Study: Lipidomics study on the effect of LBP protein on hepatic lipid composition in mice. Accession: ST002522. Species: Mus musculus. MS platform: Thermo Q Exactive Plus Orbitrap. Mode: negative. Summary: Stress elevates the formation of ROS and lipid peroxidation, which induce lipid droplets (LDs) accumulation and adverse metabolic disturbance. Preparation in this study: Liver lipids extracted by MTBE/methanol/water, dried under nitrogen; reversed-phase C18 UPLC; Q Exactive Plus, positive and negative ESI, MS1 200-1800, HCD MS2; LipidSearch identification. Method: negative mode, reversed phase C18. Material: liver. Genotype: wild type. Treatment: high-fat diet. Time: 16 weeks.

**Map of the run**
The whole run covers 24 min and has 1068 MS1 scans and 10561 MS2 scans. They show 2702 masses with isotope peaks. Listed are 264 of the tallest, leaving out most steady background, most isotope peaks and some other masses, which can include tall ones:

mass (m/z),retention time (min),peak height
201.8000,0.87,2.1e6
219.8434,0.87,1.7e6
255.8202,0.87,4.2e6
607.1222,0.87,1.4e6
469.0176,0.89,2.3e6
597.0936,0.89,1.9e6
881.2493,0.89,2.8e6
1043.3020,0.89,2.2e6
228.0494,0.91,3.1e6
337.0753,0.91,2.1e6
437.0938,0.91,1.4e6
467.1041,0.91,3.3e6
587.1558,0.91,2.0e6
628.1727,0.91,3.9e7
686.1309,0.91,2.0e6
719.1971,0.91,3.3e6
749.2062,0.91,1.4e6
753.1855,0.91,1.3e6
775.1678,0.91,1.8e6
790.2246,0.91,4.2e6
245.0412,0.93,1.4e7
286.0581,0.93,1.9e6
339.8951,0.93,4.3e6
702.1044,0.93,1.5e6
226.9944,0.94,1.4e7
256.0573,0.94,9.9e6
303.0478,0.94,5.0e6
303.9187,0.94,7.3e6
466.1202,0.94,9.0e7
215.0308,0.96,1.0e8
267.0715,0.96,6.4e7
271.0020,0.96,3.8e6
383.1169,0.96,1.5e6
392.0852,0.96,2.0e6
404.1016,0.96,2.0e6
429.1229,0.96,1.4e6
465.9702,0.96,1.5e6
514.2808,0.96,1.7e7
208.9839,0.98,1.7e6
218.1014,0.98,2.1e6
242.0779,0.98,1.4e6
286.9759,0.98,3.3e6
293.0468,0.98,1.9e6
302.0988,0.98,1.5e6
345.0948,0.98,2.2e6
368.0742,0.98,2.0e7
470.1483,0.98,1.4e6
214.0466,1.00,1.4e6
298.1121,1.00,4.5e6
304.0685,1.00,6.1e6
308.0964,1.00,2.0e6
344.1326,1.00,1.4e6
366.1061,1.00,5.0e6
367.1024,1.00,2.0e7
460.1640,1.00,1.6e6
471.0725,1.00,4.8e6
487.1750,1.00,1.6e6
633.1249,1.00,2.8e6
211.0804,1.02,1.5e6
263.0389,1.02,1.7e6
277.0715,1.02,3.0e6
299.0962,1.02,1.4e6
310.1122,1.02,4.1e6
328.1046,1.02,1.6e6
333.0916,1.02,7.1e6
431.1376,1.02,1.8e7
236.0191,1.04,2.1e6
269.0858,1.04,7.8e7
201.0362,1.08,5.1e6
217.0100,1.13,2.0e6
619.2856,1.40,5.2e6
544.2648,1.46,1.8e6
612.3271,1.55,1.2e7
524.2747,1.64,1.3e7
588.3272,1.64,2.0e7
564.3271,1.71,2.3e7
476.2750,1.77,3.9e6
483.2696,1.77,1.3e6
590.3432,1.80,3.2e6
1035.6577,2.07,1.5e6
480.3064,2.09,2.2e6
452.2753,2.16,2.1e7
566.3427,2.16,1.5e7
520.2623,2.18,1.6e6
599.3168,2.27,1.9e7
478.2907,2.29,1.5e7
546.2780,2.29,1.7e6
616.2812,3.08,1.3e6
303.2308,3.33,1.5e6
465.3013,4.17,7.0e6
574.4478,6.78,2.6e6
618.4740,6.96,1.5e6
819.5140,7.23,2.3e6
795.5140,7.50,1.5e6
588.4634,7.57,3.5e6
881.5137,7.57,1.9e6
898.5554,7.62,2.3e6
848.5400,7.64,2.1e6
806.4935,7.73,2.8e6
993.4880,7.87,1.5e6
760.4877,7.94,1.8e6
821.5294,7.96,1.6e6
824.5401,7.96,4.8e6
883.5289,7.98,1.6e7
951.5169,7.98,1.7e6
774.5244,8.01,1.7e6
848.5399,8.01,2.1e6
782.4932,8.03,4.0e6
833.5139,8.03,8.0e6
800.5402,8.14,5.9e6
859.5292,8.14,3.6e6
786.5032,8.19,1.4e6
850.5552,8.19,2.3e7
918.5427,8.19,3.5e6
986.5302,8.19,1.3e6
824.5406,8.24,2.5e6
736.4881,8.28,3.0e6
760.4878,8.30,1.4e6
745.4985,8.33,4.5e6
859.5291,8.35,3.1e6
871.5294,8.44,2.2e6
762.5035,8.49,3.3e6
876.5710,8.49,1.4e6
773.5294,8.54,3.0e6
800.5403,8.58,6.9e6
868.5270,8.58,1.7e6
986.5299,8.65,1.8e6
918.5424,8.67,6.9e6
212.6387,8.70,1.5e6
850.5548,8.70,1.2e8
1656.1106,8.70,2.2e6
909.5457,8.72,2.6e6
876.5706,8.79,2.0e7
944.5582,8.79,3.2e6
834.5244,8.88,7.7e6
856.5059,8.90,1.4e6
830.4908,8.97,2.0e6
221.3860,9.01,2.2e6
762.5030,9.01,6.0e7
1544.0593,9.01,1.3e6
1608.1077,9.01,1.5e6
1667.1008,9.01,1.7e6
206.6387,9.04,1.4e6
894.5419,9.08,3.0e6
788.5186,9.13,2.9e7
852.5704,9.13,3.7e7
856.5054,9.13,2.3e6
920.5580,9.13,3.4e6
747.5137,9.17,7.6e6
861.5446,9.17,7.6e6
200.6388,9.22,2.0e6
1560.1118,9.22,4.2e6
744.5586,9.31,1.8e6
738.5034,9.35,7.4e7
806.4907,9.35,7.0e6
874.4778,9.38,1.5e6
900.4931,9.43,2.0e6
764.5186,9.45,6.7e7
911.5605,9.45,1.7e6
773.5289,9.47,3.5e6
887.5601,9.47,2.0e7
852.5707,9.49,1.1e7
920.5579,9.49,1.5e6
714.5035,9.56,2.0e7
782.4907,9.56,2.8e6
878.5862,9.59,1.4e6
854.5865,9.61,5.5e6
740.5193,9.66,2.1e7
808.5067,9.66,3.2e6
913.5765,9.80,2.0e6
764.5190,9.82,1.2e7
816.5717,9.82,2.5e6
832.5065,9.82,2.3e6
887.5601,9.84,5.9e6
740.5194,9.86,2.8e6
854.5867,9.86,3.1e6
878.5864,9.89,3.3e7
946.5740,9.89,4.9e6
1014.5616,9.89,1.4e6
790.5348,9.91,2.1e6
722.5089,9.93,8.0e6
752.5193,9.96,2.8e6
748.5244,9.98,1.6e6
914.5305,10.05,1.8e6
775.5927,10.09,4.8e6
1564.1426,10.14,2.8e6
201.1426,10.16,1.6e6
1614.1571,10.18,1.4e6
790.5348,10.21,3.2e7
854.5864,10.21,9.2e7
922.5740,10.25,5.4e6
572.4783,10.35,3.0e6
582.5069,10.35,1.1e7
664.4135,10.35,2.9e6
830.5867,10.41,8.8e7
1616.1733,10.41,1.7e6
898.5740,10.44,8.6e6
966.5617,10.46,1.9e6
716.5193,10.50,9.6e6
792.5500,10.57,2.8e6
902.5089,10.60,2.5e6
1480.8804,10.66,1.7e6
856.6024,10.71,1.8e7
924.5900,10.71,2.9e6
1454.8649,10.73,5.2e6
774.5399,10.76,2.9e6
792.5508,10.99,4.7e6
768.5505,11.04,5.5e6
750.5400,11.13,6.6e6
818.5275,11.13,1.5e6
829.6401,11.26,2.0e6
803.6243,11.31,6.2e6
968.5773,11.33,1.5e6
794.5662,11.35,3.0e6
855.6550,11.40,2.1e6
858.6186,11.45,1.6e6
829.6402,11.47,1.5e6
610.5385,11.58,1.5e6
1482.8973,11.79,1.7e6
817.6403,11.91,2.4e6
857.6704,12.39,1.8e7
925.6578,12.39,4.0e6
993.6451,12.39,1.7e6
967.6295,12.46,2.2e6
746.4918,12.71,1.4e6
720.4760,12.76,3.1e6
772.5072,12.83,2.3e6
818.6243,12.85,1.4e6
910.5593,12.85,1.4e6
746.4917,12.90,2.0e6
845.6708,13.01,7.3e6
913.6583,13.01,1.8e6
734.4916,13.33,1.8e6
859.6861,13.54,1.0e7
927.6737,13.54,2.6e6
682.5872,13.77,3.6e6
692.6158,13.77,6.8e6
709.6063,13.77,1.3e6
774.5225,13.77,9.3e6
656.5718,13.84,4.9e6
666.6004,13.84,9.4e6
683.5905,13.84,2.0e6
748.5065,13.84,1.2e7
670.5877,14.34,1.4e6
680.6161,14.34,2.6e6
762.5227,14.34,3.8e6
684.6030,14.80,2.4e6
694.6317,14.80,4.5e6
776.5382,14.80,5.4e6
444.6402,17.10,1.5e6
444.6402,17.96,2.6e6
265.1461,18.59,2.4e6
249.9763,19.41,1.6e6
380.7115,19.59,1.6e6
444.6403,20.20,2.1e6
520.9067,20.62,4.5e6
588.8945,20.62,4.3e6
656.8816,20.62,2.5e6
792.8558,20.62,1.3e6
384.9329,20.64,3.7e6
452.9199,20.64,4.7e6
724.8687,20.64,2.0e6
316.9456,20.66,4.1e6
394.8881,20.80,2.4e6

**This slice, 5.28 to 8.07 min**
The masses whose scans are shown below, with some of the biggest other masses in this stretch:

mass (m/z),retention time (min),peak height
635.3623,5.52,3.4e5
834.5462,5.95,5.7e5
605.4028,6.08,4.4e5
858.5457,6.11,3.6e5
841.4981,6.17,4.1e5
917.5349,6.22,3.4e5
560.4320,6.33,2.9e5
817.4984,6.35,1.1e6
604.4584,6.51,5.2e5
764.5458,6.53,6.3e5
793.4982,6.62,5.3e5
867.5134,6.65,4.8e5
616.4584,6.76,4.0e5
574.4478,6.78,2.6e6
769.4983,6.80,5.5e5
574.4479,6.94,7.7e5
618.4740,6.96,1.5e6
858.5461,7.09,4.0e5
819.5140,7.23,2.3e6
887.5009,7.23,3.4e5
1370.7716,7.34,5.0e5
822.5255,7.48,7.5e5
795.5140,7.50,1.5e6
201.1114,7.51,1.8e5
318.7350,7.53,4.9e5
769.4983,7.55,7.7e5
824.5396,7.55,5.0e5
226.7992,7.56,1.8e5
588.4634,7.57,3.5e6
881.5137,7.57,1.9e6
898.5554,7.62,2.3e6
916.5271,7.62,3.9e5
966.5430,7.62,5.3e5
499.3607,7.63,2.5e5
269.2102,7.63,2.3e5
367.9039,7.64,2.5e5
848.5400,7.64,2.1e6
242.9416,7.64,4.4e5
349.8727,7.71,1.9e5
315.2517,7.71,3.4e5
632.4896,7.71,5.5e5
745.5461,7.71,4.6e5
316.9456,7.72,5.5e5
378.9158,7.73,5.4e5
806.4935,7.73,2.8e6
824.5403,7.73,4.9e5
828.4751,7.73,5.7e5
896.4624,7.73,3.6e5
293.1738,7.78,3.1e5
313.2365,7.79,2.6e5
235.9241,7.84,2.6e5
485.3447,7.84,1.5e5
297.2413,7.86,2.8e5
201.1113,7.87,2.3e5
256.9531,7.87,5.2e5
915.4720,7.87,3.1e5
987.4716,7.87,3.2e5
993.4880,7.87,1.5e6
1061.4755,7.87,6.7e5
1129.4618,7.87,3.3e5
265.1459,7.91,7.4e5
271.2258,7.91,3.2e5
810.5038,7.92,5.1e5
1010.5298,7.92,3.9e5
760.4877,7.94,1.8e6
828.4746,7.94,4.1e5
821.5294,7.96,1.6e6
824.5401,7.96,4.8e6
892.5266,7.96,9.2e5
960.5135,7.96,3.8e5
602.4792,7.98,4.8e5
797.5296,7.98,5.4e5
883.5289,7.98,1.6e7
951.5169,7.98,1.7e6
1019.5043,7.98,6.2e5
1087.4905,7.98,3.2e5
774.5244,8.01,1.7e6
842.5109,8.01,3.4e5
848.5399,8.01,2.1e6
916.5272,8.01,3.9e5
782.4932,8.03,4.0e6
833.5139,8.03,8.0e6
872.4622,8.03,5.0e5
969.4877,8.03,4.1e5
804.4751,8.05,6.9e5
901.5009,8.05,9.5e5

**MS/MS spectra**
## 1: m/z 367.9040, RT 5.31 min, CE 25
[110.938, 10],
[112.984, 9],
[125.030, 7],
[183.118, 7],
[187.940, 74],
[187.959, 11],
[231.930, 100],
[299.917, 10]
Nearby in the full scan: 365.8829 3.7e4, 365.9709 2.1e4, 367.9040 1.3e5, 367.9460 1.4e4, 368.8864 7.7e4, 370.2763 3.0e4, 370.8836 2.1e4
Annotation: Likely inorganic or metal-containing ion. (p = 0.80)

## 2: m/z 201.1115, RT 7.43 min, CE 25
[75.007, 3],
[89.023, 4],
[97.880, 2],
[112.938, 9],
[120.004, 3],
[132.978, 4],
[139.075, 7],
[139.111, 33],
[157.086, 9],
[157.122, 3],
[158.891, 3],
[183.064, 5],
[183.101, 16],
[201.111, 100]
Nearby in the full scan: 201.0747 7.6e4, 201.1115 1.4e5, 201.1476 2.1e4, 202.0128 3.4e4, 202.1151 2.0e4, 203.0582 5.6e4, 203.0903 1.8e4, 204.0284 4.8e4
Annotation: Mass differences fit H2O to 183.101. Ion formula probably C10H17O4-. (p = 0.69)

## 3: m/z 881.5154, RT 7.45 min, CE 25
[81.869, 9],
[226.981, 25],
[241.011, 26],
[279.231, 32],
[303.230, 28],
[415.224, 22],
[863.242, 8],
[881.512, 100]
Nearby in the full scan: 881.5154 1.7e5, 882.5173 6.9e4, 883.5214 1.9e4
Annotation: PI 18:2_20:4, C47H79O13P, [M-H]-; phosphatidylinositol by its class-specific fragments. Chain lengths come from the fragments; sn-positions and double-bond positions are open.

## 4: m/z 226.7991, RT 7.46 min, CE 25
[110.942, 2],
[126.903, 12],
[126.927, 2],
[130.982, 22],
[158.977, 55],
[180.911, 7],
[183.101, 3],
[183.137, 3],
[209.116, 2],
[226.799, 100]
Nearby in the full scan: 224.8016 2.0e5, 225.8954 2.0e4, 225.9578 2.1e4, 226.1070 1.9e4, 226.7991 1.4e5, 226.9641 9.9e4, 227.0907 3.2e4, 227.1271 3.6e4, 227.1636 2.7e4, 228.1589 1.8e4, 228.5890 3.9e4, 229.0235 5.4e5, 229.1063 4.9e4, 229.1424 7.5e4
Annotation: Likely inorganic or metal-containing ion. (p = 0.80) The spectrum may be mixed.

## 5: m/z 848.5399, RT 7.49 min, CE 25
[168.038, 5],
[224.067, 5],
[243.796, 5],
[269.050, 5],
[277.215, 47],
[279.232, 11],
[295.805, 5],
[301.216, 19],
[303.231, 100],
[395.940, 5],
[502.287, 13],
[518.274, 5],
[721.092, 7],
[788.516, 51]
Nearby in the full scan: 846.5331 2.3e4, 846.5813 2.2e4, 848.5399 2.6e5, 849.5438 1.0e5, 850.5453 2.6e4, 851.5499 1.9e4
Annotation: Level 3: PC 18:3_20:4 | C46H78NO8P | [M+HCOO]-.

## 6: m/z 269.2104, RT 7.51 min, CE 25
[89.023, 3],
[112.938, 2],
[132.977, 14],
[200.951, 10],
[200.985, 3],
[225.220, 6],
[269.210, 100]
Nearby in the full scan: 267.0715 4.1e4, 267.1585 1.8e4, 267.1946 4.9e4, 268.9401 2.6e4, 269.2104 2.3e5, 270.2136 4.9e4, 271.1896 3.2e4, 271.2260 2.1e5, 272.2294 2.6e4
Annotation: Mass differences fit CO2 to 225.220. The ion is C16H29O3-. This scan alone may not settle the call.

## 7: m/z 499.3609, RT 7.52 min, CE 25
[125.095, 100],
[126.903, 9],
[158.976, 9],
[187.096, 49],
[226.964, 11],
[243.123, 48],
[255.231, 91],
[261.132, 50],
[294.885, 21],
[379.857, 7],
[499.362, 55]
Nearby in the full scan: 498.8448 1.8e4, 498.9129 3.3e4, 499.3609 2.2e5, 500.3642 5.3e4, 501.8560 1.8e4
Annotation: The ion is C28H51O7-. (p = 1.00)

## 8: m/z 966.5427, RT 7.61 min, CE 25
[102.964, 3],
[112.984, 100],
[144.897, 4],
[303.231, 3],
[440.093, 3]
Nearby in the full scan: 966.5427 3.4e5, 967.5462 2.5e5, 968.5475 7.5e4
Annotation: Ion formula probably C52H82NNaO12P-. Another ion of the same compound would help confirm this. (p = 0.87)

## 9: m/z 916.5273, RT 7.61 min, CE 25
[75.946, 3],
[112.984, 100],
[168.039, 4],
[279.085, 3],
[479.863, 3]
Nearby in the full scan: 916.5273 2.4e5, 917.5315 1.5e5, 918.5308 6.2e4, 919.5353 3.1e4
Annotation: Comes out with scan 5, and the two masses fit one molecule, C46H78NO8P, as [M+HCOO]- there and [M+HCOO+HCOONa]- here. So this ion is probably C48H80NNaO12P-.

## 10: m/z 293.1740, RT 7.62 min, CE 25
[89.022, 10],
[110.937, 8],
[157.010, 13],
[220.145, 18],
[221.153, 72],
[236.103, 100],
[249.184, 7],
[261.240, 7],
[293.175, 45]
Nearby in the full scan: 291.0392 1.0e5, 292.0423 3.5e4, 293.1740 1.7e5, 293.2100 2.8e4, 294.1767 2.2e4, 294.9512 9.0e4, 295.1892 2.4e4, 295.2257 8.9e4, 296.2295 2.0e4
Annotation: The ion is C17H25O4-. (p = 1.00)

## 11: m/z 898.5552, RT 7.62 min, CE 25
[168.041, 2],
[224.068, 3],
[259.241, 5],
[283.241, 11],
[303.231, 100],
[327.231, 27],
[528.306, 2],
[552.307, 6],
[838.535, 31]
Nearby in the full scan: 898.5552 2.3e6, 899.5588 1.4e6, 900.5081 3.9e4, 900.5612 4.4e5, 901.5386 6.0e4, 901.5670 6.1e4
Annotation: [M+HCOO]- of PC 20:4_22:6, C50H80NO8P (rule-based lipid annotation).

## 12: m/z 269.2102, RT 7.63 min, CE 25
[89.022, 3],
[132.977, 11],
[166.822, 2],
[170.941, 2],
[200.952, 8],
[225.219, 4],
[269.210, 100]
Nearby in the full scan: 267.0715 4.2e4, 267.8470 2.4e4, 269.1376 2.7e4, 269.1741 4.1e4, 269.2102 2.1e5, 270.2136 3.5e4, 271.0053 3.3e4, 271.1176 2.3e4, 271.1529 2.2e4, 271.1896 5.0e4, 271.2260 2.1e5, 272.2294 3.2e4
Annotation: The ion is C16H29O3-. This scan alone may not settle the call.

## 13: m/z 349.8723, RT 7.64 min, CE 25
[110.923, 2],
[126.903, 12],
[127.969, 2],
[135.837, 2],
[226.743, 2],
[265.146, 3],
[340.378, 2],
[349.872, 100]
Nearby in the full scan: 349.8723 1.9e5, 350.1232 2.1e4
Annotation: Likely inorganic or metal-containing ion. (p = 0.80)

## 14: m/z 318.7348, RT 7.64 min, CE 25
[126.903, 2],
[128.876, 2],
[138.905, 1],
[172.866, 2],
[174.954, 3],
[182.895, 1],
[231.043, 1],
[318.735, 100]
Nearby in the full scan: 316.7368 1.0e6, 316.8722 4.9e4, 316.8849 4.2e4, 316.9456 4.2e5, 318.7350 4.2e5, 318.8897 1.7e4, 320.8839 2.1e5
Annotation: Likely inorganic or metal-containing ion. (p = 0.80)

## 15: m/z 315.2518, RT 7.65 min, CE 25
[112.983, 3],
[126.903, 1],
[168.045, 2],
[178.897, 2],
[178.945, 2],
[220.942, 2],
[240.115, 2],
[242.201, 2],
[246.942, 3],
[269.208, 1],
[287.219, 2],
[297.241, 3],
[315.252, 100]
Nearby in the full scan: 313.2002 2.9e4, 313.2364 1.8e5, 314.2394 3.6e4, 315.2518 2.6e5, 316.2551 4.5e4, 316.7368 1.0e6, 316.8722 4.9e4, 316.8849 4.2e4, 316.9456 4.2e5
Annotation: Mass differences fit H2O to 297.241. Ion formula probably C18H35O4-. This scan alone may not settle the call.

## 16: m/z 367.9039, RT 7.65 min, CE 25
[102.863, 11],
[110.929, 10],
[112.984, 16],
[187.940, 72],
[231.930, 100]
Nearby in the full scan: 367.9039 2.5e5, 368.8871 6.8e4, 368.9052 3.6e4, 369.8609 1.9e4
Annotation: Likely inorganic or metal-containing ion. (p = 0.80)

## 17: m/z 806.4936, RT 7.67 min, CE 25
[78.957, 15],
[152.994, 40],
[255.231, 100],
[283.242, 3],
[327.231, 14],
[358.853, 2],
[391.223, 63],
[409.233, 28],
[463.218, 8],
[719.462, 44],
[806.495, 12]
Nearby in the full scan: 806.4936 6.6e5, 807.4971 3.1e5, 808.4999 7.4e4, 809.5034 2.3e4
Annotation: PS 16:0_22:6, C44H74NO10P, [M-H]-; phosphatidylserine by its class-specific fragments. Double-bond positions are not determined.

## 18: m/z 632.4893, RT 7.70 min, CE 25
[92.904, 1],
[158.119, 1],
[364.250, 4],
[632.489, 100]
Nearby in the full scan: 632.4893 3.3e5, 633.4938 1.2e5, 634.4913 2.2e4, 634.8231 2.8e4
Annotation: Ion formula probably C35H70NO6S-. (p = 0.70).
Structure candidates for C35H71NO6S [M-H]-, most likely first: CCCCCCCCCCCCCCCC(O)C(=O)NC(CS(=O)(=O)O)C(O)CCCCCCCCCCCCCCC (11%) | CCCCCCCCCCCCCCCCCC(O)C(=O)NC(CS(=O)(=O)O)C(O)CCCCCCCCCCCCC (4%) | none of these (85%)

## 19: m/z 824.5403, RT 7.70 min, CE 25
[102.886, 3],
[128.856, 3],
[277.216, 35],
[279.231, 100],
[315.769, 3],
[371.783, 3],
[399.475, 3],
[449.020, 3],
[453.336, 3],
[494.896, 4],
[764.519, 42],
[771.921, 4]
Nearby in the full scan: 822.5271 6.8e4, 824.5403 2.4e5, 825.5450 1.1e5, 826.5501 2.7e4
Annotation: [M+HCOO]- of PC 18:2_18:3, C44H78NO8P (rule-based lipid annotation). Double-bond positions are not determined.

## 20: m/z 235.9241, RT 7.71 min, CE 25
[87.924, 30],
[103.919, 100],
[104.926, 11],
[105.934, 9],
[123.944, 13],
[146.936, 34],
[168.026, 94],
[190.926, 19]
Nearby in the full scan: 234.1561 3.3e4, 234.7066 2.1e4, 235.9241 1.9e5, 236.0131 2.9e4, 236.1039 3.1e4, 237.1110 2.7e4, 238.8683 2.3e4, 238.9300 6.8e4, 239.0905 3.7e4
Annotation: Likely inorganic or metal-containing ion. (p = 0.80)

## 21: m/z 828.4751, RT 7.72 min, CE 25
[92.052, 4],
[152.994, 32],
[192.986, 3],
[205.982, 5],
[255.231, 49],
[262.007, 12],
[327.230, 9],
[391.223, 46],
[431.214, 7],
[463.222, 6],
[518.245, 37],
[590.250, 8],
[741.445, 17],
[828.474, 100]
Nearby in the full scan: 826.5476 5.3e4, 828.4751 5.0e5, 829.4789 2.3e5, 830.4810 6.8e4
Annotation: Comes out with scan 17, and the two masses fit one molecule, C44H74NO10P, as [M-H]- there and [M+Na-2H]- here. Tentatively the lipid PS 38:6 (C44H74NO10P, [M+Na-2H]-). Another ion of the same compound would help confirm this. (p = 0.61)

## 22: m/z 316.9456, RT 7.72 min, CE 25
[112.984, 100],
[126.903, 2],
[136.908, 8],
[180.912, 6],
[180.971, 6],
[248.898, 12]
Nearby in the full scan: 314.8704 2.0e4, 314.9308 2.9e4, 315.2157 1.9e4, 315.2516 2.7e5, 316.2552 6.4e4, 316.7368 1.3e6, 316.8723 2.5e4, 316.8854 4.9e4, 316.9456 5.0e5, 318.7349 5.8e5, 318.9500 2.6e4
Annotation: Likely inorganic or metal-containing ion. (p = 0.80) The spectrum may be mixed.

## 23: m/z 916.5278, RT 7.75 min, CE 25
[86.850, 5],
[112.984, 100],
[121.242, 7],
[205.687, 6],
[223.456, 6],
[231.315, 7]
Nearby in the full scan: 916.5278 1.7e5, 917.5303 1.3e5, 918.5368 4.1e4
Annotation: This mass peaks at the same time as that of scan 5, and the two masses fit one molecule, C46H78NO8P, as [M+HCOO]- there and [M+HCOO+HCOONa]- here. So this ion is probably C48H80NNaO12P-.

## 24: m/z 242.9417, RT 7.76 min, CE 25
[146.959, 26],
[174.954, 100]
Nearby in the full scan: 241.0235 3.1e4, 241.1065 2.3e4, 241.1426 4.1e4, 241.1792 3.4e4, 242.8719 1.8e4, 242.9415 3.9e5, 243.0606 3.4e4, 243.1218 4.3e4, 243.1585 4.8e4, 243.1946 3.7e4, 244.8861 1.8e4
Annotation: Likely inorganic or metal-containing ion. This scan alone may not settle the call. (p = 0.78)

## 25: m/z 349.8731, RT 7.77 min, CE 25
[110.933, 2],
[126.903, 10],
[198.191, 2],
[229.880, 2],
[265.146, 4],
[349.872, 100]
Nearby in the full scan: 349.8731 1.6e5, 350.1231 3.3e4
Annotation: Likely inorganic or metal-containing ion. (p = 0.65)

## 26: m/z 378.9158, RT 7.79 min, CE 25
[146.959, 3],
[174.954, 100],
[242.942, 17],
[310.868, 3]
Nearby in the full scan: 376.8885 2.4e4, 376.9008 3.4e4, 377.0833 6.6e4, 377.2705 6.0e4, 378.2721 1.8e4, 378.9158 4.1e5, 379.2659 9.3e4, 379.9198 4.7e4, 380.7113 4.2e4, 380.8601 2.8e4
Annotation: Likely inorganic or metal-containing ion. (p = 0.80)

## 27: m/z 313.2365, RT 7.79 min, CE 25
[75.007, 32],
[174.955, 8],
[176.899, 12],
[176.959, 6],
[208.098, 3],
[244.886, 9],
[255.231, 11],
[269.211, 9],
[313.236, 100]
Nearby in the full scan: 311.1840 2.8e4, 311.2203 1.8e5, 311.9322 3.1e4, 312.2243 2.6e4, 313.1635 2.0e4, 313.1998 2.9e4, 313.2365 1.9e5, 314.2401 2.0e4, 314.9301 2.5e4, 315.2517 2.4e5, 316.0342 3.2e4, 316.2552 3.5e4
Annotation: Ion formula probably C18H33O4-.

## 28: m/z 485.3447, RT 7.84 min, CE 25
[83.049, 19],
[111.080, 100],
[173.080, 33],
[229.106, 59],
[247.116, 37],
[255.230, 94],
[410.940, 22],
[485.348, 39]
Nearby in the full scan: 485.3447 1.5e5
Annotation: The ion is C27H49O7-. Much of the strong signal is not assigned to this ion.

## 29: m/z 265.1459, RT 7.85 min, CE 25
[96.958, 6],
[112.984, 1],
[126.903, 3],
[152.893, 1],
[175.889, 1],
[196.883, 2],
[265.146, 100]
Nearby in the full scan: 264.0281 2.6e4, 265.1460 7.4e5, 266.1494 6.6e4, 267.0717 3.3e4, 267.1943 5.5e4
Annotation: Likely inorganic or metal-containing ion. (p = 0.80)

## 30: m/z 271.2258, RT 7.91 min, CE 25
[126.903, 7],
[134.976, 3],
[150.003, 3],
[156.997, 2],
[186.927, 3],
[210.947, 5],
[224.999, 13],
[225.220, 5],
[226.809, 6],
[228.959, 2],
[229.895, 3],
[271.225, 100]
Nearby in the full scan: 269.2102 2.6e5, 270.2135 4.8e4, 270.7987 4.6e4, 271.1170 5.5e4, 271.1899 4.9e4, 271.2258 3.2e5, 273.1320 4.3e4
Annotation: Mass differences fit CH2O2 to 225.220. Ion formula probably C16H31O3-.

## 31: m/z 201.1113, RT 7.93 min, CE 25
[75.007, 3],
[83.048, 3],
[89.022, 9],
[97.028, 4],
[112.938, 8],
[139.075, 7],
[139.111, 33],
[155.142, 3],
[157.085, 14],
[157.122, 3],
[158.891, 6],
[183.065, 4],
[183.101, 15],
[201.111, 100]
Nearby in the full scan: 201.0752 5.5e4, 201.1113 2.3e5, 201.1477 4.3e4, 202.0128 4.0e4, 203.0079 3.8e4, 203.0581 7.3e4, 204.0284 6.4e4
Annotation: Mass differences fit H2O to 183.101. Ion formula probably C10H17O4-. (p = 0.69)

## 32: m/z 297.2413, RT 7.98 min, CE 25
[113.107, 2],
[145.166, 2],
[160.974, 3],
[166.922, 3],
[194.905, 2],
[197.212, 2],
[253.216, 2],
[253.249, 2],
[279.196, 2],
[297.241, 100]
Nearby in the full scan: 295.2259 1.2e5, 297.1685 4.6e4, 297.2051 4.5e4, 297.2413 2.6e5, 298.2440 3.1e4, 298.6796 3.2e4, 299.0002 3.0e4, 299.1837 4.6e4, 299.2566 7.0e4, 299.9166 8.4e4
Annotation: Ion formula probably C18H33O3-. This scan alone may not settle the call.

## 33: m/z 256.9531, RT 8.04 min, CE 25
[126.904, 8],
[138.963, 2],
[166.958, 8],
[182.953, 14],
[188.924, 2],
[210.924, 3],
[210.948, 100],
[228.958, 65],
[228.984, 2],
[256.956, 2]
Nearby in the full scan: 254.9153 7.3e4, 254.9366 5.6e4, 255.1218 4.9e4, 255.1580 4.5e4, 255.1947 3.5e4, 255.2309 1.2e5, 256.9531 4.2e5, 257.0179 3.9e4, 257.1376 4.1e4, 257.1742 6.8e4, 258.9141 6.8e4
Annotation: Likely inorganic or metal-containing ion. (p = 0.80)

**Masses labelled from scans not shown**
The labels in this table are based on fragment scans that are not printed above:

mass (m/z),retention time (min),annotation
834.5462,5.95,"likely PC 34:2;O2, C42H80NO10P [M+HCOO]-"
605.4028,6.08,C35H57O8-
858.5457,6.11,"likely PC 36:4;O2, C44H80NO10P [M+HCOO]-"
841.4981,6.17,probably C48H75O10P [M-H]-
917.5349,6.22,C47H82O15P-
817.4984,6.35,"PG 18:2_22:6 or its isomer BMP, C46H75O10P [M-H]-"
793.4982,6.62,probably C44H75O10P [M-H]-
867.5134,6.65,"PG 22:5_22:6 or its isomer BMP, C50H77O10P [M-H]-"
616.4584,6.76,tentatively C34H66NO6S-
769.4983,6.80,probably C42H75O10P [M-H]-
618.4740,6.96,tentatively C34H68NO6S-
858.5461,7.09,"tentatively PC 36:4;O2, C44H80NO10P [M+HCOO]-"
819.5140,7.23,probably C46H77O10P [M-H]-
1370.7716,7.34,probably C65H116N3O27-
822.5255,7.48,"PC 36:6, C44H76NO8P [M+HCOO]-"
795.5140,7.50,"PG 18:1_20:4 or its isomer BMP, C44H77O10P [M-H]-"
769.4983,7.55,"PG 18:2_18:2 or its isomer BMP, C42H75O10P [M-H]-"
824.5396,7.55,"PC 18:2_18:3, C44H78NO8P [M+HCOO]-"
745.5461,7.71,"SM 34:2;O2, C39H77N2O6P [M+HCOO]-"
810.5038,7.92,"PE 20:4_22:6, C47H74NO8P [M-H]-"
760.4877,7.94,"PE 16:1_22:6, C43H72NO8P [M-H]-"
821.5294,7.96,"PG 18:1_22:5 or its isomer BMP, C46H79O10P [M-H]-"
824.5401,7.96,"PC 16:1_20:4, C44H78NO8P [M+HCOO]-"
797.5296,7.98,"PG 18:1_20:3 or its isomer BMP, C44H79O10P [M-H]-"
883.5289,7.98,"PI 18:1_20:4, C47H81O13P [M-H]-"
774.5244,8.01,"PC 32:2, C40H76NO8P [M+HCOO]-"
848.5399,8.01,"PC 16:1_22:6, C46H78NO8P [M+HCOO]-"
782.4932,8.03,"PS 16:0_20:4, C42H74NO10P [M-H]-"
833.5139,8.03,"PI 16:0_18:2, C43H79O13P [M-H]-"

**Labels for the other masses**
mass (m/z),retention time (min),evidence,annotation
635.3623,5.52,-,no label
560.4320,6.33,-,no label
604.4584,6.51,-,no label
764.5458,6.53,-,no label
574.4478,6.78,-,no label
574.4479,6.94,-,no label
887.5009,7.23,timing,probably [M-H+HCOONa]- of the molecule that gives 819.5140 (C46H77O10P)
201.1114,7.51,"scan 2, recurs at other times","tentatively C10H17O4- (perhaps background, or a peak's tail)"
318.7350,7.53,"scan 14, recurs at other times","probably an inorganic or metal-containing ion (perhaps background, or a peak's tail)"
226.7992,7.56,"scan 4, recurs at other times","probably an inorganic or metal-containing ion (perhaps background, or a peak's tail)"
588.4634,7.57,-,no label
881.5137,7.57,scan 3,"PI 18:2_20:4, C47H79O13P [M-H]-"
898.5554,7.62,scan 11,"PC 20:4_22:6, C50H80NO8P [M+HCOO]-"
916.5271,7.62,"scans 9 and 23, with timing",probably [M+HCOO+HCOONa]- of the molecule that gives 848.5400 (PC 18:3_20:4)
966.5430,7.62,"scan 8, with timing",probably [M+HCOO+HCOONa]- of the molecule that gives 898.5554 (PC 20:4_22:6)
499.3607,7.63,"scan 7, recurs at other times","C28H51O7- (perhaps background, or a peak's tail)"
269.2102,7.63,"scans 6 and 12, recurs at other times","probably C16H29O3- (perhaps background, or a peak's tail)"
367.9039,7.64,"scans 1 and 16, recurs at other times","probably an inorganic or metal-containing ion (perhaps background, or a peak's tail)"
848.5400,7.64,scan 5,"PC 18:3_20:4, C46H78NO8P [M+HCOO]-"
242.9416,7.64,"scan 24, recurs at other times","probably an inorganic or metal-containing ion (perhaps background, or a peak's tail)"
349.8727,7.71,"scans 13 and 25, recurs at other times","probably an inorganic or metal-containing ion (perhaps background, or a peak's tail)"
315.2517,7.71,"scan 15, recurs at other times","tentatively C18H35O4- (perhaps background, or a peak's tail)"
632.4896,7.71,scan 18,tentatively C35H70NO6S-
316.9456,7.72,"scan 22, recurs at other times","probably an inorganic or metal-containing ion (perhaps background, or a peak's tail)"
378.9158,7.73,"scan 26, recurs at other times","probably an inorganic or metal-containing ion (perhaps background, or a peak's tail)"
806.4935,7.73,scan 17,"PS 16:0_22:6, C44H74NO10P [M-H]-"
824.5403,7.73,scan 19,"PC 18:2_18:3, C44H78NO8P [M+HCOO]-"
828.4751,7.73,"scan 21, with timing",probably [M+Na-2H]- of the molecule that gives 806.4935 (PS 16:0_22:6)
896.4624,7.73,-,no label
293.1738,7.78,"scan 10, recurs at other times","C17H25O4- (perhaps background, or a peak's tail)"
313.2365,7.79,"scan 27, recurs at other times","tentatively C18H33O4- (perhaps background, or a peak's tail)"
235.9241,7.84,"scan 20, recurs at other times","probably an inorganic or metal-containing ion (perhaps background, or a peak's tail)"
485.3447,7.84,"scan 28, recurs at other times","probably C27H49O7- (the spectrum may be mixed) (perhaps background, or a peak's tail)"
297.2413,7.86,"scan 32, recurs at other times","tentatively C18H33O3- (perhaps background, or a peak's tail)"
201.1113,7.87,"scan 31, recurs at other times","tentatively C10H17O4- (perhaps background, or a peak's tail)"
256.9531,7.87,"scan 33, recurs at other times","probably an inorganic or metal-containing ion (perhaps background, or a peak's tail)"
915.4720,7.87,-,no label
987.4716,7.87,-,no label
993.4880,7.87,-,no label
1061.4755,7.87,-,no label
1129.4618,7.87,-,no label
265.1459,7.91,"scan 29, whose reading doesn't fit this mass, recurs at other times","no label (perhaps background, or a peak's tail)"
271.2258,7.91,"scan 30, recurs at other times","tentatively C16H31O3- (perhaps background, or a peak's tail)"
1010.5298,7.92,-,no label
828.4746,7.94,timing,probably [M-H+HCOONa]- of the molecule that gives 760.4877 (PE 16:1_22:6)
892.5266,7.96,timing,probably [M+HCOO+HCOONa]- of the molecule that gives 824.5401 (PC 16:1_20:4)
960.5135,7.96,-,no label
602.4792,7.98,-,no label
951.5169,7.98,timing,probably [M-H+HCOONa]- of the molecule that gives 883.5289 (PI 18:1_20:4)
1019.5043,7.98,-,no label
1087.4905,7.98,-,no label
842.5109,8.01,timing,probably [M+HCOO+HCOONa]- of the molecule that gives 774.5244 (PC 32:2)
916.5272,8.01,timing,probably [M+HCOO+HCOONa]- of the molecule that gives 848.5399 (PC 16:1_22:6)
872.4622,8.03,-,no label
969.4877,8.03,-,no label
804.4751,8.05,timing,probably [M+Na-2H]- of the molecule that gives 782.4932 (PS 16:0_20:4)
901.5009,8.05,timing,probably [M-H+HCOONa]- of the molecule that gives 833.5139 (PI 16:0_18:2)

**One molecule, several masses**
- At 7.23 min, 2 masses probably come from one molecule, C46H77O10P: 819.5140 [M-H]- and 887.5009 [M-H+HCOONa]-.
- At 7.62 min, 2 masses probably come from one molecule, PC 20:4_22:6 (C50H80NO8P): 898.5554 [M+HCOO]- and 966.5430 [M+HCOO+HCOONa]-.
- At 7.64 min, 2 masses probably come from one molecule, PC 18:3_20:4 (C46H78NO8P): 848.5400 [M+HCOO]- and 916.5271 [M+HCOO+HCOONa]-.
- At 7.73 min, 2 masses probably come from one molecule, PS 16:0_22:6 (C44H74NO10P): 806.4935 [M-H]- and 828.4751 [M+Na-2H]-.
- At 7.94 min, 2 masses probably come from one molecule, PE 16:1_22:6 (C43H72NO8P): 760.4877 [M-H]- and 828.4746 [M-H+HCOONa]-.
- At 7.96 min, 2 masses probably come from one molecule, PC 16:1_20:4 (C44H78NO8P): 824.5401 [M+HCOO]- and 892.5266 [M+HCOO+HCOONa]-.
- At 7.98 min, 2 masses probably come from one molecule, PI 18:1_20:4 (C47H81O13P): 883.5289 [M-H]- and 951.5169 [M-H+HCOONa]-.
- At 8.01 min, 2 masses probably come from one molecule, PC 16:1_22:6 (C46H78NO8P): 848.5399 [M+HCOO]- and 916.5272 [M+HCOO+HCOONa]-.
- At 8.01 min, 2 masses probably come from one molecule, PC 32:2 (C40H76NO8P): 774.5244 [M+HCOO]- and 842.5109 [M+HCOO+HCOONa]-.
- At 8.03 min, 2 masses probably come from one molecule, PI 16:0_18:2 (C43H79O13P): 833.5139 [M-H]- and 901.5009 [M-H+HCOONa]-.
- At 8.03 min, 2 masses probably come from one molecule, PS 16:0_20:4 (C42H74NO10P): 782.4932 [M-H]- and 804.4751 [M+Na-2H]-.